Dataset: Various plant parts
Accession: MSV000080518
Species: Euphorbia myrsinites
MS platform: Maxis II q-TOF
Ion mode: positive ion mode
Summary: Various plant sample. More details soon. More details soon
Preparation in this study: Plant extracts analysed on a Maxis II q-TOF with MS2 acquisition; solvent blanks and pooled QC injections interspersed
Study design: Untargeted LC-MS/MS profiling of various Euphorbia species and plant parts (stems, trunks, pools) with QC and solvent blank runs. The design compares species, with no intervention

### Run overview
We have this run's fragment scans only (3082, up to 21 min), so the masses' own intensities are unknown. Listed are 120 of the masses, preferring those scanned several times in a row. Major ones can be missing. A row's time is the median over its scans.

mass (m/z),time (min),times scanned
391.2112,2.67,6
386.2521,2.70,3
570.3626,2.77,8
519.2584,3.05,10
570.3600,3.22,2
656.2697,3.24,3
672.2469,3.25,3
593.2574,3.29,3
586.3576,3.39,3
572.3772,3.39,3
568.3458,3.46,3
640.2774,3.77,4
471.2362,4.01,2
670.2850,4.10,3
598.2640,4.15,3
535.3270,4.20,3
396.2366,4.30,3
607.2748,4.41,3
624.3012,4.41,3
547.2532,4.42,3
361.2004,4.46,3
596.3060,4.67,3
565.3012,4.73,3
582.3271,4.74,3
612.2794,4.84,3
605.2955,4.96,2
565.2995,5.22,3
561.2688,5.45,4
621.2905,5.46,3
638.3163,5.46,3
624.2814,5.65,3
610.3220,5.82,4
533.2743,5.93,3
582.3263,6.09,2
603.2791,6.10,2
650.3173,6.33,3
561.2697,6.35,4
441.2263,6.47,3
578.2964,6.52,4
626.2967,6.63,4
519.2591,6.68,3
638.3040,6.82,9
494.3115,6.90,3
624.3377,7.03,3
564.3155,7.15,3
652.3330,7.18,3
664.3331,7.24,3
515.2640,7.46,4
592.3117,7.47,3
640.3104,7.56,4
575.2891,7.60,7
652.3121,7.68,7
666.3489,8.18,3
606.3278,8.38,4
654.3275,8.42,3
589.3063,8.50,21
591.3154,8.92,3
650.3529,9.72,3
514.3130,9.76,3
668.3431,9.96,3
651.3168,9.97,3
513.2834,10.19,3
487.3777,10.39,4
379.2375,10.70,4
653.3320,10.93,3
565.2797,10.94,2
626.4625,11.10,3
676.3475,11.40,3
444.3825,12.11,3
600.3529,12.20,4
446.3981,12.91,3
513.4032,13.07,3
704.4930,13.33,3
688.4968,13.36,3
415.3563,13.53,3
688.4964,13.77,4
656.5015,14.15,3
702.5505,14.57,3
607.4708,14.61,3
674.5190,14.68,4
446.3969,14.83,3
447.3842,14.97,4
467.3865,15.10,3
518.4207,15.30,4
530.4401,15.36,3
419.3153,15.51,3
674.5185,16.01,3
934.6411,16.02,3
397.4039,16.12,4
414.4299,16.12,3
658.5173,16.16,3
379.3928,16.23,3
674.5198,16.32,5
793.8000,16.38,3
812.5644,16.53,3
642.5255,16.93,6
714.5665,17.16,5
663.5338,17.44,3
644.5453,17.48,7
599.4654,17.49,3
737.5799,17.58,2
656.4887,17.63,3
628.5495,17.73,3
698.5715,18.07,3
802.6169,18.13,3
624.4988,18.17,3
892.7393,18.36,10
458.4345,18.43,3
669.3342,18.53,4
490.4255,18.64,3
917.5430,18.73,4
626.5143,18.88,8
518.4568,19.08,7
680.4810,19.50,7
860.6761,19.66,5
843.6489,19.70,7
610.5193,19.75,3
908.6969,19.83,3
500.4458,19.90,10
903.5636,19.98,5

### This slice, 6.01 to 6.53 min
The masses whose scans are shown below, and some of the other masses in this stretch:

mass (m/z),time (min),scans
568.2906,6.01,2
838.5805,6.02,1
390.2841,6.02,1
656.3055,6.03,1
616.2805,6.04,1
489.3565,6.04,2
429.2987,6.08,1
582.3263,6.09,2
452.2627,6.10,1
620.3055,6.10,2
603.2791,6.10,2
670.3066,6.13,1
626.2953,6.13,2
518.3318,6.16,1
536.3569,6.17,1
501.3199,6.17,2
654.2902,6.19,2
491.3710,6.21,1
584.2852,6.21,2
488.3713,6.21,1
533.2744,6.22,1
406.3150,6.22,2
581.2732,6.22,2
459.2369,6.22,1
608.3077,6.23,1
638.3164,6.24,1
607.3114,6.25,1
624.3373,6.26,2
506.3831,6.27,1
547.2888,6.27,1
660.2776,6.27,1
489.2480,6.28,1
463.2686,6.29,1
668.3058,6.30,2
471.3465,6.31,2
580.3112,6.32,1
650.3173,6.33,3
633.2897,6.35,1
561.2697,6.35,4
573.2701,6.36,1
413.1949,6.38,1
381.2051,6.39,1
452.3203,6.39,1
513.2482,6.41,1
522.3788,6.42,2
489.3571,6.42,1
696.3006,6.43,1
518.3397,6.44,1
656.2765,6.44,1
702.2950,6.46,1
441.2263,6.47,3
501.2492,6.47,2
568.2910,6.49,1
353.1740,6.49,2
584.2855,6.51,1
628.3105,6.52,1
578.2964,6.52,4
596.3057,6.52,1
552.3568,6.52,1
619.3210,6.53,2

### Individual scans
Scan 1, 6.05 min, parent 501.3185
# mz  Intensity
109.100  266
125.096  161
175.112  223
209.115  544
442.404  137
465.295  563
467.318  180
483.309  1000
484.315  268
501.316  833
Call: Best ion formula, uncertain: C30H45O6+. Another ion of the same compound would help confirm this. Estimated probability 0.81.
Assigned peaks:
  501.316: C30H45O6+ precursor
  483.309: C30H43O5+ loss of H2O
  465.295: C30H41O4+ loss of 2 H2O
  125.096: C8H13O+
  109.100: C8H13+

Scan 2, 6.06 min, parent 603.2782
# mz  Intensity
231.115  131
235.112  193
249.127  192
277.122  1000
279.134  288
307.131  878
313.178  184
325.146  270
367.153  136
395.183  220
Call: Best ion formula, uncertain: C32H43O11+. Estimated probability 0.84.
Assigned peaks:
  395.183: C24H27O5+
  367.153: C22H23O5+
  325.146: C13H25O9+
  313.178: C20H25O3+
  307.131: C20H19O3+
  277.122: C19H17O2+
  249.127: C18H17O+
  235.112: C17H15O+
  231.115: C18H15+

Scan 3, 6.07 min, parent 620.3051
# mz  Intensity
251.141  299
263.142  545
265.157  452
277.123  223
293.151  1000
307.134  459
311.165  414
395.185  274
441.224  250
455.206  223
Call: The ion is C32H46NO11+. Estimated probability 1.00.
Assigned peaks:
  455.206: C26H31O7+
  441.224: C26H33O6+
  395.185: C24H27O5+
  311.165: C23H21N+•
  307.134: C23H17N+•
  293.151: C20H21O2+
  265.157: C19H21O+
  263.142: C19H19O+
  251.141: C18H19O+

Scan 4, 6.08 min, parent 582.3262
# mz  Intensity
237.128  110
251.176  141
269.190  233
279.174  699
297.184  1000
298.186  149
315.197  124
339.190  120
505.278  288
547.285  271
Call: Likely formula C30H44O10 ([M+NH4]+, ion C30H48NO10+). Estimated probability 0.94.
Assigned peaks:
  547.285: C30H43O9+ loss of H2O + NH3
  505.278: C28H41O8+ loss of C2H7NO2
  315.197: C23H25N+•
  297.184: C20H25O2+
  279.174: C20H23O+
  269.190: C19H25O+

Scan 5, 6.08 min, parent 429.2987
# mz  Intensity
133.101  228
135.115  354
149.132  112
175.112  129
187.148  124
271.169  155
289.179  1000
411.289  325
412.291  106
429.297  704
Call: The ion is C27H41O4+. Estimated probability 0.99.
Assigned peaks:
  429.297: C27H41O4+ precursor
  411.289: C27H39O3+ loss of H2O
  289.179: C18H25O3+
  271.169: C18H23O2+
  187.148: C14H19+

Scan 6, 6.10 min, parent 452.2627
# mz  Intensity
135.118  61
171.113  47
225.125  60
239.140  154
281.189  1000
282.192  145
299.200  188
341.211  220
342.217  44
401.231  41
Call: Likely formula C24H34O7 ([M+NH4]+, ion C24H38NO7+). Some main peaks are unassigned, so the spectrum may be mixed.

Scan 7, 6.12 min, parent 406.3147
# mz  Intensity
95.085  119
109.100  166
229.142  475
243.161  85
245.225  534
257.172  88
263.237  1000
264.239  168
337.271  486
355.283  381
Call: Likely formula C21H40O6 ([M+NH4]+, ion C21H44NO6+). Estimated probability 0.98.
Assigned peaks:
  263.237: C18H31O+
  245.225: C18H29+
  109.100: C8H13+
  95.085: C7H11+

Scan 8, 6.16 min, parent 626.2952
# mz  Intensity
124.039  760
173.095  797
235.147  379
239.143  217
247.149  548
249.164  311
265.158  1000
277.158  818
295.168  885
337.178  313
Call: Likely formula C34H43NO10 ([M+H]+, ion C34H44NO10+). Estimated probability 0.88. Likely class: Carboxylic acids and derivatives.
Assigned peaks:
  337.178: C22H25O3+
  295.168: C20H23O2+
  277.158: C20H21O+
  265.158: C19H21O+
  249.164: C19H21+
  239.143: C17H19O+
  235.147: C18H19+
  173.095: C12H13O+
  124.039: C6H6NO2+

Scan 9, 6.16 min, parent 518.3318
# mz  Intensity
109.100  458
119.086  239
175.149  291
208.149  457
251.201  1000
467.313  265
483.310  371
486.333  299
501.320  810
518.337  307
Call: Formula: undetermined. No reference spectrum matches.

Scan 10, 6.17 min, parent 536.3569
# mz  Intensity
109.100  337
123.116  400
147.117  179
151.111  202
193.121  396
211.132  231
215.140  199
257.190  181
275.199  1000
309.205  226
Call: Likely formula C30H46O7 ([M+NH4]+, ion C30H50NO7+). Estimated probability 0.81.
Assigned peaks:
  309.205: C18H29O4+
  275.199: C18H27O2+
  257.190: C18H25O+
  211.132: C12H19O3+
  193.121: C12H17O2+
  151.111: C10H15O+
  123.116: C9H15+
  109.100: C8H13+

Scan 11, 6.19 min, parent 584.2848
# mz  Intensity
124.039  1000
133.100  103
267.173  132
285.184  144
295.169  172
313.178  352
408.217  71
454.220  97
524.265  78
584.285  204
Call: The ion is C32H42NO9+. Estimated probability 0.93.
Assigned peaks:
  584.285: C32H42NO9+ precursor
  524.265: C30H38NO7+ loss of C2H4O2
  454.220: C26H32NO6+
  408.217: C25H30NO4+
  313.178: C20H25O3+
  295.169: C20H23O2+
  285.184: C19H25O2+
  267.173: C19H23O+
  124.039: C6H6NO2+
Candidates for C32H41NO9 [M+H]+, with the chance of each:
  10% CC(=O)OC(CC1=CC(=O)OC1)C1(C)C2CCC=C(C)C2(C)C(OC(=O)c2cccnc2)C(OC(=O)C(C)C)C1(C)O
  90% none of these

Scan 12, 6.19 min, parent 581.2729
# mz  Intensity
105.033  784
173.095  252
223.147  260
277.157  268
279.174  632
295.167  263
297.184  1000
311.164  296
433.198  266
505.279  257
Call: The ion is C33H41O9+. Estimated probability 0.95.
Assigned peaks:
  433.198: C27H29O5+
  311.164: C20H23O3+
  297.184: C20H25O2+
  295.167: C20H23O2+
  279.174: C20H23O+
  277.157: C20H21O+
  223.147: C17H19+
  173.095: C12H13O+
  105.033: C7H5O+

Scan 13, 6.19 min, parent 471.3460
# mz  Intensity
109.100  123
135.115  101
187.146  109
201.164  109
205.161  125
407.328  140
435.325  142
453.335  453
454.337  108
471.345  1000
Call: The ion is C30H47O4+. Estimated probability 1.00. Likely class: Prenol lipids.
Assigned peaks:
  471.345: C30H47O4+ precursor
  453.335: C30H45O3+ loss of H2O
  435.325: C30H43O2+ loss of 2 H2O
  407.328: C29H43O+ loss of CH2O2 + H2O
  201.164: C15H21+
  187.146: C14H19+
  109.100: C8H13+

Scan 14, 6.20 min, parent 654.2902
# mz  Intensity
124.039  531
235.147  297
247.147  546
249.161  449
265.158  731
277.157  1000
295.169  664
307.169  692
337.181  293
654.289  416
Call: Small ions: 124.039 C6H6NO2+. Ranked ion formulas (unconfirmed): C30H49NNaO11S+, score 0.14. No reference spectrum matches.

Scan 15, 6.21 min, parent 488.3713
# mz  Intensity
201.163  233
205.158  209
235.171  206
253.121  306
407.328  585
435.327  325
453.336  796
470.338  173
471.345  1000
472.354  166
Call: Likely formula C30H46O4 ([M+NH4]+, ion C30H50NO4+). Estimated probability 0.91.
Assigned peaks:
  472.354: C30H48O4+•
  471.345: C30H47O4+ loss of NH3
  470.338: C30H46O4+•
  453.336: C30H45O3+ loss of H2O + NH3
  407.328: C29H43O+
  253.121: C17H17O2+
  205.158: C14H21O+
  201.163: C15H21+

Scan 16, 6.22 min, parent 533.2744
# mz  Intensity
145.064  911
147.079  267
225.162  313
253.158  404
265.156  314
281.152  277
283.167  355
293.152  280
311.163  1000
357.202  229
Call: Best ion formula, uncertain: C29H41O9+. Estimated probability 0.79.
Assigned peaks:
  357.202: C22H29O4+
  311.163: C20H23O3+
  293.152: C20H21O2+
  283.167: C19H23O2+
  281.152: C19H21O2+
  265.156: C19H21O+
  253.158: C18H21O+
  225.162: C17H21+
  147.079: C10H11O+
  145.064: C10H9O+

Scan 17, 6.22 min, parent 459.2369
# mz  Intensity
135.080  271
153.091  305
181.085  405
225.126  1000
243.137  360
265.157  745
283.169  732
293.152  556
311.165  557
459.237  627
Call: Best ion formula, uncertain: C26H35O7+. Estimated probability 0.86.
Assigned peaks:
  459.237: C26H35O7+ precursor
  293.152: C20H21O2+
  283.169: C19H23O2+
  265.157: C19H21O+
  243.137: C16H19O2+
  225.126: C16H17O+
  181.085: C10H13O3+
  153.091: C9H13O2+
  135.080: C9H11O+

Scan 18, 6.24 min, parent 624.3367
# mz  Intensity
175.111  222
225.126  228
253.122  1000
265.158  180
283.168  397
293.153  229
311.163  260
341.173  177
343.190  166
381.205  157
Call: Likely formula C32H46O11 ([M+NH4]+, ion C32H50NO11+). Estimated probability 0.89.
Assigned peaks:
  343.190: C21H27O4+
  341.173: C21H25O4+
  311.163: C20H23O3+
  293.153: C20H21O2+
  283.168: C19H23O2+
  265.158: C19H21O+
  253.122: C17H17O2+
  225.126: C16H17O+
  175.111: C12H15O+

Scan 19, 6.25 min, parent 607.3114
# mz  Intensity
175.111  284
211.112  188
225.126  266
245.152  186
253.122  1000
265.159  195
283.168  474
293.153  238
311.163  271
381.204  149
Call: Appears at about the same time as scan 18, and the two masses fit one molecule, C32H46O11, as [M+NH4]+ there and [M+H]+ here. The ion is then C32H47O11+.
Assigned peaks:
  381.204: C24H29O4+
  311.163: C20H23O3+
  293.153: C20H21O2+
  283.168: C19H23O2+
  265.159: C19H21O+
  253.122: C17H17O2+
  245.152: C16H21O2+
  225.126: C16H17O+
  211.112: C15H15O+
  175.111: C12H15O+

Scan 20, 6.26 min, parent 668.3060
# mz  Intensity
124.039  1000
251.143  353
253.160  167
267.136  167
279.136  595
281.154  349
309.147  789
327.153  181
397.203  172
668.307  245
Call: Best ion formula, uncertain: C36H46NO11+. Estimated probability 0.64.
Assigned peaks:
  668.307: C36H46NO11+ precursor
  397.203: C17H33O10+
  309.147: C20H21O3+
  281.154: C19H21O2+
  279.136: C19H19O2+
  267.136: C18H19O2+
  124.039: C6H6NO2+

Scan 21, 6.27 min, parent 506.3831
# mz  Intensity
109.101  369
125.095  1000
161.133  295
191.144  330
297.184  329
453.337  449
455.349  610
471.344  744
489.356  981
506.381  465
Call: The ion is C30H52NO5+. Estimated probability 1.00.
Assigned peaks:
  506.381: C30H52NO5+ precursor
  489.356: C30H49O5+ loss of NH3
  471.344: C30H47O4+ loss of H2O + NH3
  125.095: C8H13O+
  109.101: C8H13+

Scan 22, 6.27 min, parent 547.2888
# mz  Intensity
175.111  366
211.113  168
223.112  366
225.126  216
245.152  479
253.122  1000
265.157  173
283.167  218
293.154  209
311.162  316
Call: Best ion formula, uncertain: C30H43O9+. Estimated probability 0.77.
Assigned peaks:
  311.162: C20H23O3+
  293.154: C20H21O2+
  283.167: C19H23O2+
  265.157: C19H21O+
  253.122: C17H17O2+
  245.152: C16H21O2+
  225.126: C16H17O+
  223.112: C16H15O+
  175.111: C12H15O+

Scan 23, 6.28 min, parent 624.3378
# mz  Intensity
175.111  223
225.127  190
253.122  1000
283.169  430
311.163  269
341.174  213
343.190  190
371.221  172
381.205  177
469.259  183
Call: Likely formula C32H46O11 ([M+NH4]+, ion C32H50NO11+). Estimated probability 0.89.
Assigned peaks:
  371.221: C23H31O4+
  343.190: C21H27O4+
  341.174: C21H25O4+
  311.163: C20H23O3+
  283.169: C19H23O2+
  253.122: C17H17O2+
  225.127: C16H17O+
  175.111: C12H15O+

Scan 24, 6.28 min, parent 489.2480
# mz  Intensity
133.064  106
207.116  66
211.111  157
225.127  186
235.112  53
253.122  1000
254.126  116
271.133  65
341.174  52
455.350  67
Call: Best ion formula, uncertain: C27H37O8+. Estimated probability 0.53.
Assigned peaks:
  341.174: C21H25O4+
  271.133: C17H19O3+
  253.122: C17H17O2+
  225.127: C16H17O+
  211.111: C15H15O+
  207.116: C16H15+
  133.064: C9H9O+

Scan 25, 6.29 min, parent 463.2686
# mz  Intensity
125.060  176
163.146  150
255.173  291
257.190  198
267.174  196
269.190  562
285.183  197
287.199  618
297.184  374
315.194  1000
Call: Likely formula C26H38O7 ([M+H]+, ion C26H39O7+). Estimated probability 0.72.
Assigned peaks:
  315.194: C20H27O3+
  297.184: C20H25O2+
  287.199: C19H27O2+
  285.183: C19H25O2+
  269.190: C19H25O+
  267.174: C19H23O+
  257.190: C18H25O+
  255.173: C18H23O+
  125.060: C7H9O2+

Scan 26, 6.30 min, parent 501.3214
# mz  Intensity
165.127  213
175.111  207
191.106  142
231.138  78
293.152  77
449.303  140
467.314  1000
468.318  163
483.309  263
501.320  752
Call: Best ion formula, uncertain: C30H45O6+.

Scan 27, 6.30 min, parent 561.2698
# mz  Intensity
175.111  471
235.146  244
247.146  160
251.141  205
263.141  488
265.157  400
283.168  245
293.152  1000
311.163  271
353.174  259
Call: Likely formula C30H40O10 ([M+H]+, ion C30H41O10+). Estimated probability 0.88.
Assigned peaks:
  353.174: C22H25O4+
  311.163: C20H23O3+
  293.152: C20H21O2+
  283.168: C19H23O2+
  265.157: C19H21O+
  263.141: C19H19O+
  251.141: C18H19O+
  247.146: C19H19+
  235.146: C18H19+
  175.111: C12H15O+

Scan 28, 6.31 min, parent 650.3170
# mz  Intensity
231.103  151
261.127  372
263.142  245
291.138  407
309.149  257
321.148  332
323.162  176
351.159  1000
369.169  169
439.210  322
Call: Likely formula C33H44O12 ([M+NH4]+, ion C33H48NO12+). Estimated probability 0.99.
Assigned peaks:
  439.210: C26H31O6+
  369.169: C22H25O5+
  351.159: C22H23O4+
  323.162: C21H23O3+
  321.148: C21H21O3+
  309.149: C20H21O3+
  263.142: C19H19O+
  261.127: C19H17O+
  231.103: C17H13N+•

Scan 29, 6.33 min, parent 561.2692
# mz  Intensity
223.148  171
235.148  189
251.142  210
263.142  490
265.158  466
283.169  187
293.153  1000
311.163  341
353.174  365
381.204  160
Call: Likely formula C30H40O10 ([M+H]+, ion C30H41O10+). Estimated probability 0.90.
Assigned peaks:
  381.204: C24H29O4+
  353.174: C22H25O4+
  311.163: C20H23O3+
  293.153: C20H21O2+
  283.169: C19H23O2+
  265.158: C19H21O+
  263.142: C19H19O+
  251.142: C18H19O+
  235.148: C18H19+
  223.148: C17H19+

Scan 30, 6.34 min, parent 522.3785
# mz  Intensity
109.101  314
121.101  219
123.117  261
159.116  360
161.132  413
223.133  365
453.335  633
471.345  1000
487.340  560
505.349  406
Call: The ion is C30H52NO6+. Estimated probability 0.99.
Assigned peaks:
  505.349: C30H49O6+ loss of NH3
  487.340: C30H47O5+ loss of H2O + NH3
  223.133: C13H19O3+
  159.116: C12H15+
  123.117: C9H15+
  109.101: C8H13+

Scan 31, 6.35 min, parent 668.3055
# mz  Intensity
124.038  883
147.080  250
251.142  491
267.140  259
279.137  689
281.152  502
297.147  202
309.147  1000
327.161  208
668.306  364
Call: Ranked ion formulas (unconfirmed): C36H46NO11+, score 0.29. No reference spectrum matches.

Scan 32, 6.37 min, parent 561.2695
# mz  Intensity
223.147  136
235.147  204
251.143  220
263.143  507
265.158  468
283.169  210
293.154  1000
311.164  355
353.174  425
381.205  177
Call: Likely formula C30H40O10 ([M+H]+, ion C30H41O10+). Estimated probability 0.90.
Assigned peaks:
  381.205: C24H29O4+
  353.174: C22H25O4+
  311.164: C20H23O3+
  283.169: C19H23O2+
  265.158: C19H21O+
  263.143: C19H19O+
  251.143: C18H19O+
  235.147: C18H19+
  223.147: C17H19+

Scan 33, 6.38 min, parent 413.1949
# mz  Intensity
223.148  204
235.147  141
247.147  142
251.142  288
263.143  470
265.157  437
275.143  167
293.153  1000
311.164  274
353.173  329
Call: Likely formula C24H28O6 ([M+H]+, ion C24H29O6+). Estimated probability 0.75.
Assigned peaks:
  353.173: C22H25O4+ loss of C2H4O2
  311.164: C20H23O3+
  293.153: C20H21O2+
  265.157: C19H21O+
  263.143: C19H19O+
  251.142: C18H19O+
  247.147: C19H19+
  235.147: C18H19+
  223.148: C17H19+

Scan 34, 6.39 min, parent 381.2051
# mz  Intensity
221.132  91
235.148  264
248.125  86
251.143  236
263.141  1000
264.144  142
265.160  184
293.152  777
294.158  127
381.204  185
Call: The ion is C24H29O4+. Estimated probability 0.97.
Assigned peaks:
  381.204: C24H29O4+ precursor
  293.152: C20H21O2+ loss of C4H8O2
  263.141: C19H19O+
  251.143: C18H19O+
  235.148: C18H19+
  221.132: C17H17+

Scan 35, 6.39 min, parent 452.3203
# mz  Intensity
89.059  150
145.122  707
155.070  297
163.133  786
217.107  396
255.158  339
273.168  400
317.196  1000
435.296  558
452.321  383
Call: The ion is C22H46NO8+. Estimated probability 0.98.
Assigned peaks:
  452.321: C22H46NO8+ precursor
  217.107: C10H17O5+
  163.133: C8H19O3+
  155.070: C8H11O3+
  145.122: C8H17O2+
  89.059: C4H9O2+

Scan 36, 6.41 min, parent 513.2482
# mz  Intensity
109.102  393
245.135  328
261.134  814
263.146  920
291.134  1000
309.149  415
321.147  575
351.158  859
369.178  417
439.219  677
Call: Small ions: 109.102 C8H13+. Formula: undetermined. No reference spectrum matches.

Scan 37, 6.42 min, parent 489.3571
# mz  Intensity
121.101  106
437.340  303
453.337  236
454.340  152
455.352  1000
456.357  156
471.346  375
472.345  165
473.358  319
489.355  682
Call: The ion is C30H49O5+.

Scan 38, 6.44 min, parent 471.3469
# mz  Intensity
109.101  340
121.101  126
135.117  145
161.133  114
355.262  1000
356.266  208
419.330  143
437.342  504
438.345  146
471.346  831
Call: The ion is C30H47O4+.

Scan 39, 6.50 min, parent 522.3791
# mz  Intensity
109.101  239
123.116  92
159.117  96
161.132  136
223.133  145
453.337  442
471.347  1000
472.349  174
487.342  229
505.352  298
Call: Likely formula C30H48O6 ([M+NH4]+, ion C30H52NO6+).

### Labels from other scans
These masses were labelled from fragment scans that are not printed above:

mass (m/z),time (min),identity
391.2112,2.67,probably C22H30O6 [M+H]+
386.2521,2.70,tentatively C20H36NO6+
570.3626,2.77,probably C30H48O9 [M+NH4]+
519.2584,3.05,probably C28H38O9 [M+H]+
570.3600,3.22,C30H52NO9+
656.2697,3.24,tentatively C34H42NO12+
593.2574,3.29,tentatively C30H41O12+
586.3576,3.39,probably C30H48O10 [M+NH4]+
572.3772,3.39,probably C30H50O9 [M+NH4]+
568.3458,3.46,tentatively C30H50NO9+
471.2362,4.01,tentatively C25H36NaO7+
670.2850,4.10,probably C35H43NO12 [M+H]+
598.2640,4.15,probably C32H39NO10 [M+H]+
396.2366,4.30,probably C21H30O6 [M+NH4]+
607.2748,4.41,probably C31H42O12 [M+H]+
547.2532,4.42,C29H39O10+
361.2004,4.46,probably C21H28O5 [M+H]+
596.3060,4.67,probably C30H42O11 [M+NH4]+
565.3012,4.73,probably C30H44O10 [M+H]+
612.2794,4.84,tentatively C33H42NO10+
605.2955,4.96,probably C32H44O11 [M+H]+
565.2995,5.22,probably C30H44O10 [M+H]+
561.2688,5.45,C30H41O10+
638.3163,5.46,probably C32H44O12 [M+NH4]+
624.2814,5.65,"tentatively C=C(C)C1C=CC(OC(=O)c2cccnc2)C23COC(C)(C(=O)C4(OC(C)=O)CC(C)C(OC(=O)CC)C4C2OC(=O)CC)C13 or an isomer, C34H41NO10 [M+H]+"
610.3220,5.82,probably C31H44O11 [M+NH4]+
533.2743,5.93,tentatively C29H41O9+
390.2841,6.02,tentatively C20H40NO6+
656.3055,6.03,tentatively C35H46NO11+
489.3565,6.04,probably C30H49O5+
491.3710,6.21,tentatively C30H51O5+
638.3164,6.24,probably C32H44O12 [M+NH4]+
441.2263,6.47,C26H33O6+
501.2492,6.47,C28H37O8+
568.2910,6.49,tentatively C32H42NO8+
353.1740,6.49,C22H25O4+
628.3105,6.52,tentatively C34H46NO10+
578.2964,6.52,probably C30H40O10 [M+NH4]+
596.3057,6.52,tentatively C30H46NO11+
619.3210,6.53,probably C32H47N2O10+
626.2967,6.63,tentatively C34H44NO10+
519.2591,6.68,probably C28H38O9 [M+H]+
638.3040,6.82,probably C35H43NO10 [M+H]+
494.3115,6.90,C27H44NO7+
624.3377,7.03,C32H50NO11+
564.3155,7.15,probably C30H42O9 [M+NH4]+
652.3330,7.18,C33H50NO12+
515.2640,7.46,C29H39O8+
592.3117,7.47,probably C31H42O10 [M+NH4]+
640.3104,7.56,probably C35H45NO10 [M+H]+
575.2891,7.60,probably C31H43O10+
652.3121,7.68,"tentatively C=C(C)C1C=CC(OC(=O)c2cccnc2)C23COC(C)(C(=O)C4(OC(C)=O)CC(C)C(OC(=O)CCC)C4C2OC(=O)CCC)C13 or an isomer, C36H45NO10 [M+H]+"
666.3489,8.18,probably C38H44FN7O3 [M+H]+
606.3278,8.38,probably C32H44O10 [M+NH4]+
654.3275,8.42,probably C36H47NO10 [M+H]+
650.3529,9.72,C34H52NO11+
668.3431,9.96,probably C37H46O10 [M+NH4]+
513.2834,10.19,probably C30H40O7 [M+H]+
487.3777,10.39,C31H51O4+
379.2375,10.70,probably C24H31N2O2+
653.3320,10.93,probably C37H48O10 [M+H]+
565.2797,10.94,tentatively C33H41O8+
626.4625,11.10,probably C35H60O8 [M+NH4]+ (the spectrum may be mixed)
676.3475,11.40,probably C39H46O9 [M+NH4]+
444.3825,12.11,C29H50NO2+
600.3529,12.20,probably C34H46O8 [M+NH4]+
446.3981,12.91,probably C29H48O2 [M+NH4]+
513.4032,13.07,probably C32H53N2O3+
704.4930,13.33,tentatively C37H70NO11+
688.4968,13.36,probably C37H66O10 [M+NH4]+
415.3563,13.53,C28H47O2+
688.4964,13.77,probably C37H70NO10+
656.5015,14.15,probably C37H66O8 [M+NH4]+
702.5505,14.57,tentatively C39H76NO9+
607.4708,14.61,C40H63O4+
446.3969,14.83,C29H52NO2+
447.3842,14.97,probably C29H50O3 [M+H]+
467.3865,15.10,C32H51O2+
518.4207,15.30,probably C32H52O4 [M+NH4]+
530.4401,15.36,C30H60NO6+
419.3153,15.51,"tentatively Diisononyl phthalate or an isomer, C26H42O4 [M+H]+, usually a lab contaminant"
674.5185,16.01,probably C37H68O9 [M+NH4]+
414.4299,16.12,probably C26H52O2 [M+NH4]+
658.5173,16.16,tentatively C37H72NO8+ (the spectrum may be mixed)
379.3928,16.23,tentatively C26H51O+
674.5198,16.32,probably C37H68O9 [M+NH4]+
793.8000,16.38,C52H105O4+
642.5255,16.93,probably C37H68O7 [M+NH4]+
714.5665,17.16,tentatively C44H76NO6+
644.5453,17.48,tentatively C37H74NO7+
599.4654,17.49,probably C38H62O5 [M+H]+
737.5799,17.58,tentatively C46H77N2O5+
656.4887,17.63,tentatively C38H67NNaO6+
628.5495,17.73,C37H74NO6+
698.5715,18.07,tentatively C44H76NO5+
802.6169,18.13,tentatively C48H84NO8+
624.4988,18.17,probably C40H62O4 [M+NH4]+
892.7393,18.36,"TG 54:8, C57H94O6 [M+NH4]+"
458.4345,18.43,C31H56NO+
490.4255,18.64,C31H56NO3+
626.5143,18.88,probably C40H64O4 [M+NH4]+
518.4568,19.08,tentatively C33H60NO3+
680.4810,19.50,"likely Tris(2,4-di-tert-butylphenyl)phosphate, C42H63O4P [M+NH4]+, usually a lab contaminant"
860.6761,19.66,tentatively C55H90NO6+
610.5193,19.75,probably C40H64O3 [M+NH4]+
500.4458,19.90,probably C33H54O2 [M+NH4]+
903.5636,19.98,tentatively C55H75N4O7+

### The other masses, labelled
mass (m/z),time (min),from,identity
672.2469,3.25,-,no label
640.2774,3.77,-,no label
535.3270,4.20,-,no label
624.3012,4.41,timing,probably [M+NH4]+ of the molecule that gives 607.2748 (C31H42O12)
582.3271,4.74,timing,probably [M+NH4]+ of the molecule that gives 565.3012 (C30H44O10)
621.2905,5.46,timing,probably [M+H]+ of the molecule that gives 638.3163 (C32H44O12)
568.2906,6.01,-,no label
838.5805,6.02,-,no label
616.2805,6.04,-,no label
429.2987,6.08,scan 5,C27H41O4+
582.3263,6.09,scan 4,probably C30H44O10 [M+NH4]+
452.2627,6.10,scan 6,probably C24H34O7 [M+NH4]+ (the spectrum may be mixed)
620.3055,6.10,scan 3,C32H46NO11+
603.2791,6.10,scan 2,tentatively C32H43O11+
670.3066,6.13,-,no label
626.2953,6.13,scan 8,probably C34H43NO10 [M+H]+
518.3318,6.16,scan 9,no label
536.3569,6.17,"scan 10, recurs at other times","probably C30H46O7 [M+NH4]+ (perhaps background, or a peak's tail)"
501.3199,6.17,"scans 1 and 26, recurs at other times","tentatively C30H45O6+ (perhaps background, or a peak's tail)"
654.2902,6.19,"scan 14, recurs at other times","no label (perhaps background, or a peak's tail)"
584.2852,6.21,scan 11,C32H42NO9+
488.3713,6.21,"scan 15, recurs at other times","probably C30H46O4 [M+NH4]+ (perhaps background, or a peak's tail)"
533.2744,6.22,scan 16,tentatively C29H41O9+
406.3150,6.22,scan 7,probably C21H40O6 [M+NH4]+
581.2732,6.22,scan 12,C33H41O9+
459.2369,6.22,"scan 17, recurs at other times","tentatively C26H35O7+ (perhaps background, or a peak's tail)"
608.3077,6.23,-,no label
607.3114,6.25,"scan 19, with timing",probably [M+H]+ of the molecule that gives 624.3373 (C32H46O11)
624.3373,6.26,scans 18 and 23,probably C32H46O11 [M+NH4]+
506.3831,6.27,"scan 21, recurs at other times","C30H52NO5+ (perhaps background, or a peak's tail)"
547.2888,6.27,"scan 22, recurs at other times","tentatively C30H43O9+ (perhaps background, or a peak's tail)"
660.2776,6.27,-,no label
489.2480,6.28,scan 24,tentatively C27H37O8+
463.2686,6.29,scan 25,probably C26H38O7 [M+H]+
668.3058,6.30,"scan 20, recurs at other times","tentatively C36H46NO11+ (perhaps background, or a peak's tail)"
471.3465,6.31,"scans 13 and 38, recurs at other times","C30H47O4+ (perhaps background, or a peak's tail)"
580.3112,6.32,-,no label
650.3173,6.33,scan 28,probably C33H44O12 [M+NH4]+
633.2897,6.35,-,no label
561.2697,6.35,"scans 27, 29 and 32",probably C30H40O10 [M+H]+
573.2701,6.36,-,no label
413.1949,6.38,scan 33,probably C24H28O6 [M+H]+
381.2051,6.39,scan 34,C24H29O4+
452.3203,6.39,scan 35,C22H46NO8+
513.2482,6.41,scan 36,no label
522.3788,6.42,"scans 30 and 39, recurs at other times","probably C30H48O6 [M+NH4]+ (perhaps background, or a peak's tail)"
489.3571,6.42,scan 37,probably C30H49O5+
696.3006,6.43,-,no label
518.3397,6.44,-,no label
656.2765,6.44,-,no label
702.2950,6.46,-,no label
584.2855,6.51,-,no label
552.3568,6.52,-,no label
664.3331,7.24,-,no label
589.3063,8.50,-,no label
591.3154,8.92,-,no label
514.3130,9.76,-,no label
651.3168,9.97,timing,probably [M+H]+ of the molecule that gives 668.3431 (C37H46O10)
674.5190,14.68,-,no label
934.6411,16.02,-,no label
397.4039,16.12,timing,probably [M+H]+ of the molecule that gives 414.4299 (C26H52O2)
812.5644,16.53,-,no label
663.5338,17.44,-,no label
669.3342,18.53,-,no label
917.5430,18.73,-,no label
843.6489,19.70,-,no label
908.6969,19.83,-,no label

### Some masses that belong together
- At 4.41 min, 2 masses probably come from one molecule, C31H42O12: 607.2748 [M+H]+ and 624.3012 [M+NH4]+.
- At 4.73 min, 2 masses probably come from one molecule, C30H44O10: 565.3012 [M+H]+ and 582.3271 [M+NH4]+.
- At 5.46 min, 2 masses probably come from one molecule, C32H44O12: 638.3163 [M+NH4]+ and 621.2905 [M+H]+.
- At 6.26 min, 2 masses probably come from one molecule, C32H46O11: 624.3373 [M+NH4]+ and 607.3114 [M+H]+.
- At 9.96 min, 2 masses probably come from one molecule, C37H46O10: 668.3431 [M+NH4]+ and 651.3168 [M+H]+.
- At 16.12 min, 2 masses probably come from one molecule, C26H52O2: 414.4299 [M+NH4]+ and 397.4039 [M+H]+.